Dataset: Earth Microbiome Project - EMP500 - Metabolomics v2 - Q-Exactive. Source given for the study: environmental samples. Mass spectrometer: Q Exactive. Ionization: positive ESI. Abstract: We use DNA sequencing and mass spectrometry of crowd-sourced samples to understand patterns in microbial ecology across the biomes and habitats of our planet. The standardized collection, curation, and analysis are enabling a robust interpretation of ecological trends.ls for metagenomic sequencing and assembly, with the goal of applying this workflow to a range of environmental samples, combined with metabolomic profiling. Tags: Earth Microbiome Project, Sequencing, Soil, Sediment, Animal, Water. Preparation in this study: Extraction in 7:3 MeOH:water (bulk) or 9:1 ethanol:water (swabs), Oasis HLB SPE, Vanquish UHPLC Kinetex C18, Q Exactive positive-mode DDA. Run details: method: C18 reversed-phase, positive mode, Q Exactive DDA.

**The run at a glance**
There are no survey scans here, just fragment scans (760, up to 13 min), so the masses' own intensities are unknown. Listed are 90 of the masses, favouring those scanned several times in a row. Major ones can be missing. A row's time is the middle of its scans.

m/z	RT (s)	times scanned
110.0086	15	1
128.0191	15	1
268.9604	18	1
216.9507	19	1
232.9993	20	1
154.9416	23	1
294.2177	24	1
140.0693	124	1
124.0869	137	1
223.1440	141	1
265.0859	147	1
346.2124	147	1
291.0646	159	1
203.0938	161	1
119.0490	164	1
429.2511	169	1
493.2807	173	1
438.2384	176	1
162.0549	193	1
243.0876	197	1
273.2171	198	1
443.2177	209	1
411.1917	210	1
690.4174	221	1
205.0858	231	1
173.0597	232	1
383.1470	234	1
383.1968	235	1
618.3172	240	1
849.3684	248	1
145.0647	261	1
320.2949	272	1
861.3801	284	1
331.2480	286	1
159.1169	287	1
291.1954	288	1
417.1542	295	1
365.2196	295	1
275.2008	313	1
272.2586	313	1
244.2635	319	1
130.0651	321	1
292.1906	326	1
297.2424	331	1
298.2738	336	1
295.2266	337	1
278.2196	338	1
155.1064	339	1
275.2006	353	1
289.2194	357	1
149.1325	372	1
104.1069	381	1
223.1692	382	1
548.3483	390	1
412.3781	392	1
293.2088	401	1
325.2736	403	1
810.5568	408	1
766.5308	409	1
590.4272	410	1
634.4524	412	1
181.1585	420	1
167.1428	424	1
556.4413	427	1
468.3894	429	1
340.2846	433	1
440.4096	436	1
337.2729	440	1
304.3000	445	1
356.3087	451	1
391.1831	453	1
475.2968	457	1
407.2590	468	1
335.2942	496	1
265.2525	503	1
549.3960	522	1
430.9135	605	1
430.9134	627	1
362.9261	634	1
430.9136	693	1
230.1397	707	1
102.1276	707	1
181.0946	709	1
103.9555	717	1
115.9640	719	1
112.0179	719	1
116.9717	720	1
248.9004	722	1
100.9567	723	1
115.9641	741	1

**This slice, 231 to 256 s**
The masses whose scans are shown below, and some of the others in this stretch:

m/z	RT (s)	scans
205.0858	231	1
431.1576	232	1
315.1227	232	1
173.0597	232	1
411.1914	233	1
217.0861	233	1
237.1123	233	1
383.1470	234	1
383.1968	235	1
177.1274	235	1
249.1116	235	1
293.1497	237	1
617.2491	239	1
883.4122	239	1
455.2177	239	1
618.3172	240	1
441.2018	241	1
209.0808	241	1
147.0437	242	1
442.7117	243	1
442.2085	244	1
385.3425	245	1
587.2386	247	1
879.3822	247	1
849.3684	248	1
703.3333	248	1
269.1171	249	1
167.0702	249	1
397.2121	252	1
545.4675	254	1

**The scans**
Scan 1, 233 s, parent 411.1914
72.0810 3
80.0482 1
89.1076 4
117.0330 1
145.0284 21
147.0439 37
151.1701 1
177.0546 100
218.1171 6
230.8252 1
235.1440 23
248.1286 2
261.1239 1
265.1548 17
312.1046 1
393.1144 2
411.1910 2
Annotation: [M+H]+ of C23H26N2O5, probably COc1cc(C=CC(=O)NCCCCNC(=O)C=Cc2ccc(O)cc2)ccc1O. Estimated probability 0.73. Likely class: Cinnamic acids and derivatives.
Structure candidates for C23H26N2O5 [M+H]+, most likely first:
  COc1cc(C=CC(=O)NCCCCNC(=O)C=Cc2ccc(O)cc2)ccc1O (0.73)
  Coumaroyl feruloylputrescine, COc1cc(C=CC(=O)N(CCCCN)C(=O)C=Cc2ccc(O)cc2)ccc1O (0.04)
  none of these (0.23)

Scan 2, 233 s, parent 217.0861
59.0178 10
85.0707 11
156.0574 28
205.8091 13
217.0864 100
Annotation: Best ion formula, uncertain: C13H13O3+.

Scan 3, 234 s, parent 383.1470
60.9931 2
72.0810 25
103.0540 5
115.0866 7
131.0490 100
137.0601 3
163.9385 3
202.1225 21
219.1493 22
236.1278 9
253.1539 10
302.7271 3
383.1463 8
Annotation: [M+Na]+ of C20H24O6; best candidate, uncertain: Triptolide, CC(C)C12OC1C1OC13C1(C)CCC4=C(COC4=O)C1CC1OC13C2O. This scan alone may not settle the call. Estimated probability 0.67.
Structure candidates for C20H24O6 [M+Na]+, most likely first:
  Triptolide, CC(C)C12OC1C1OC13C1(C)CCC4=C(COC4=O)C1CC1OC13C2O (0.67)
  CC(C)C12CC3(O1)OC31C3(C)CCC4=C(COC4=O)C3CC3OC31C2O (0.04)
  none of these (0.29)

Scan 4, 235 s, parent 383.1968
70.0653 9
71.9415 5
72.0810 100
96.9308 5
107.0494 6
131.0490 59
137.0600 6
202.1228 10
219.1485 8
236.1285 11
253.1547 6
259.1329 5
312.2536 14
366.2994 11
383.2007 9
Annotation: Ion C22H27N2O4+, likely [M+H]+ of C22H26N2O4; structure open. Estimated probability 0.76.
Structure candidates for C22H26N2O4 [M+H]+, most likely first:
  2,6-bis[2-(dimethylamino)ethoxy]anthracene-9,10-dione, CN(C)CCOc1ccc2c(c1)C(=O)c1ccc(OCCN(C)C)cc1C2=O (0.28)
  none of these (0.72)

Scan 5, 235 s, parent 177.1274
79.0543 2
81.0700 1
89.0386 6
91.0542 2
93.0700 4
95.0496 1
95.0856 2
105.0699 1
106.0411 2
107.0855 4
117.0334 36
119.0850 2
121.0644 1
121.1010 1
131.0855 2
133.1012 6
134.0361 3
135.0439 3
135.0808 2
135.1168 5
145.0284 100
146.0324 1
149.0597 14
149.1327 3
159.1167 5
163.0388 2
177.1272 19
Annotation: Composition C12H17O+; not identified further. Some main peaks are unassigned, so the spectrum may be mixed.

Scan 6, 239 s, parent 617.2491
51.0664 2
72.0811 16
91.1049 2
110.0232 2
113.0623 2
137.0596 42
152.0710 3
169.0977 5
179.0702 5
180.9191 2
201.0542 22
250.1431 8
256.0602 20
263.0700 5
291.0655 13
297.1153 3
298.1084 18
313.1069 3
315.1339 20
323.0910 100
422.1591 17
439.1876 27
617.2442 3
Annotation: Ion C34H37N2O9+, likely [M+H]+ of C34H36N2O9; structure open. This scan alone may not settle the call. Estimated probability 0.77.

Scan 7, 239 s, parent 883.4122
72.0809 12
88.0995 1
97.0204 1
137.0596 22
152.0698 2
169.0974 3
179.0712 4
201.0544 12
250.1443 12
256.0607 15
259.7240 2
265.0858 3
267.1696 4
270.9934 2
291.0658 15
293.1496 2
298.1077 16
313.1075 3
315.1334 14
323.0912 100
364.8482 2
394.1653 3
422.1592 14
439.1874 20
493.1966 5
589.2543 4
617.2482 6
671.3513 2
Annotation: Low-mass fragments fit 137.0596 C8H9O2+, 72.0809 C4H10N+.

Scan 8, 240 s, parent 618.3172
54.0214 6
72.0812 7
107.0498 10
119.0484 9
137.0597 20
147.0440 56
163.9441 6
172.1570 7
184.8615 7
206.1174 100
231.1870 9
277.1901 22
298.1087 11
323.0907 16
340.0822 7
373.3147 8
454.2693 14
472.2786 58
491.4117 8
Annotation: Best ion formula, uncertain: C35H44N3O7+. Estimated probability 0.56.

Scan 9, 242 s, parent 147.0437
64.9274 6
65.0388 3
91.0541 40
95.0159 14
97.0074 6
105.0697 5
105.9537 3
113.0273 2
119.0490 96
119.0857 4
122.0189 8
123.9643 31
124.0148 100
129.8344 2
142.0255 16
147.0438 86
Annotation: Composition C9H7O2+; not identified further.

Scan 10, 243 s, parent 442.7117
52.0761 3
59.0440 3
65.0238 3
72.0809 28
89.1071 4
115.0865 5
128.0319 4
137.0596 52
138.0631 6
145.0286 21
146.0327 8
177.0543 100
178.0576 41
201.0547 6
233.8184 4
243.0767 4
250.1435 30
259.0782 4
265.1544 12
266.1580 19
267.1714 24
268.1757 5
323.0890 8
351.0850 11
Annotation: Low-mass fragments fit 137.0596 C8H9O2+, 115.0865 C5H11N2O+, 72.0809 C4H10N+.

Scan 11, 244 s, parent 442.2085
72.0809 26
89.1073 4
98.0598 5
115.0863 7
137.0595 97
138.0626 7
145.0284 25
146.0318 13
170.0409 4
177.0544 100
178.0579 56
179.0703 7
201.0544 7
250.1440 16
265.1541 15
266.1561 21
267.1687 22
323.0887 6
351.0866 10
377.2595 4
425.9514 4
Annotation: Tentative formulas, best first: C22H28N5O5+, score 0.46. Low-mass fragments fit 115.0863 C5H11N2O+, 72.0809 C4H10N+.

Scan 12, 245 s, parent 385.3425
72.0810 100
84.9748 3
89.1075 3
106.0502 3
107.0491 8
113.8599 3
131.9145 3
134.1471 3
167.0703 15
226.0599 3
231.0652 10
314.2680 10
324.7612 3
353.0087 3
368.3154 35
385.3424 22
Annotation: Ion C22H45N2O3+, likely [M+H]+ of C22H44N2O3; structure open. Estimated probability 0.72.

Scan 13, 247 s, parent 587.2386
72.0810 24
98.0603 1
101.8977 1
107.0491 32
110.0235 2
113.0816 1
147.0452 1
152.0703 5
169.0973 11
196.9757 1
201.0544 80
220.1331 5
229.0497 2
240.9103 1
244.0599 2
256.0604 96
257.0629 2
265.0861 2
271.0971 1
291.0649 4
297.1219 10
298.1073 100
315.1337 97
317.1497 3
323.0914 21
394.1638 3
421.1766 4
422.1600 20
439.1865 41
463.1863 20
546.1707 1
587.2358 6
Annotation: Tentative formulas, best first: C33H35N2O8+, score 0.42. Low-mass fragments fit 169.0973 C8H13N2O2+, 152.0703 C8H10NO2+, 107.0491 C7H7O+, 72.0810 C4H10N+.

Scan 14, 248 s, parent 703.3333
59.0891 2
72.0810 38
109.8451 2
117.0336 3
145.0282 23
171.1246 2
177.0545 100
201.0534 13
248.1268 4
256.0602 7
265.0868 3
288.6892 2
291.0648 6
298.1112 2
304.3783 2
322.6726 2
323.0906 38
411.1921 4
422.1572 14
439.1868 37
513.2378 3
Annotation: Ion C38H47N4O9+, likely [M+H]+ of C38H46N4O9; structure open. Estimated probability 0.94.

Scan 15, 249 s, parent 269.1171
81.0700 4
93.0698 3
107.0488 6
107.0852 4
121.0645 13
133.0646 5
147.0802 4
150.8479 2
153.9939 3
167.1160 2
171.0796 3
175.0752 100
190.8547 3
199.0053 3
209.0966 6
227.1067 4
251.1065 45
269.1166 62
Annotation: Composition C17H17O3+; not identified further. Estimated probability 1.00.

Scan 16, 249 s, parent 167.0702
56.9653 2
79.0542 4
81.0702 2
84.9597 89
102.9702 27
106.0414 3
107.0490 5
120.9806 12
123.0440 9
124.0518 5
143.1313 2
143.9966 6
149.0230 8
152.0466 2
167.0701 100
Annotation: Composition C9H11O3+; not identified further. This scan alone may not settle the call. Some main peaks are unassigned, so the spectrum may be mixed.

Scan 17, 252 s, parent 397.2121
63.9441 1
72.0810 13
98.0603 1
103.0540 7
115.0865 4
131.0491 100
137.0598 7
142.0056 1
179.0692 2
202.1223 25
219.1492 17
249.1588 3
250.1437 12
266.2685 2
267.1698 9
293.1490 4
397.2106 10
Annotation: Ion C23H29N2O4+, likely [M+H]+ of C23H28N2O4; structure open. Estimated probability 0.92. Likely class: Cinnamic acids and derivatives.
Structure candidates for C23H28N2O4 [M+H]+, most likely first:
  COc1cc(CCC(=O)NCCCCNC(=O)C=Cc2ccccc2)ccc1O (in silico) (0.20)
  none of these (0.80)

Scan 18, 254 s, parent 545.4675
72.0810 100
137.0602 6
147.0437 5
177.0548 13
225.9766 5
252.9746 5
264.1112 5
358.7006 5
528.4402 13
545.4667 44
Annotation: Ion C34H61N2O3+, likely [M+H]+ of C34H60N2O3; structure open. Estimated probability 0.96.
Structure candidates for C34H60N2O3 [M+H]+, most likely first:
  CCCCCCCCCCCCCCCCCCCCOc1ccc(C=CC(=O)NCCCCN)cc1OC (in silico) (0.10)
  COc1cc(C=CC(=O)NCCCCCCCCCCCCCCCCCCCCCCCCN)ccc1O (in silico) (0.05)
  NCCCCNC(=O)CCCCCCCCCCCCCCCCCCCCCCc1ccc2c(c1)OCO2 (in silico) (0.04)
  none of these (0.81)

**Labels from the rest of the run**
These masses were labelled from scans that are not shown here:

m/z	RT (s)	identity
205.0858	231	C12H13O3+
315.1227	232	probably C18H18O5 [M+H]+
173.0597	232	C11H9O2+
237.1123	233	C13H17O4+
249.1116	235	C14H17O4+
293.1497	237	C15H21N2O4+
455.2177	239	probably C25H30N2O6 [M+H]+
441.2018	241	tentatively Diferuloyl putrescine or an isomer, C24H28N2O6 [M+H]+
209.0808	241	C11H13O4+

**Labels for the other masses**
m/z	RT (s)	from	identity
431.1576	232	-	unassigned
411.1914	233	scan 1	likely COc1cc(C=CC(=O)NCCCCNC(=O)C=Cc2ccc(O)cc2)ccc1O, C23H26N2O5 [M+H]+
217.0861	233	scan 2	tentatively C13H13O3+
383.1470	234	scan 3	tentatively Triptolide, C20H24O6 [M+Na]+
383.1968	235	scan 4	probably C22H26N2O4 [M+H]+
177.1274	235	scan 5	probably C12H17O+ (the spectrum may be mixed)
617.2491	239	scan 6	probably C34H36N2O9 [M+H]+
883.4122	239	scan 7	unassigned
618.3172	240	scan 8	tentatively C35H44N3O7+
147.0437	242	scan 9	probably C9H7O2+
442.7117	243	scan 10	unassigned
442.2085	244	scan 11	unassigned
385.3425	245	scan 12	probably C22H44N2O3 [M+H]+
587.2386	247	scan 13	unassigned
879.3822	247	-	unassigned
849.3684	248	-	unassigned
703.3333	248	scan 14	probably C38H46N4O9 [M+H]+
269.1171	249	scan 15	C17H17O3+
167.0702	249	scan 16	probably C9H11O3+ (the spectrum may be mixed)
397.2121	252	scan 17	probably C23H28N2O4 [M+H]+
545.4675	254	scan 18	probably C34H60N2O3 [M+H]+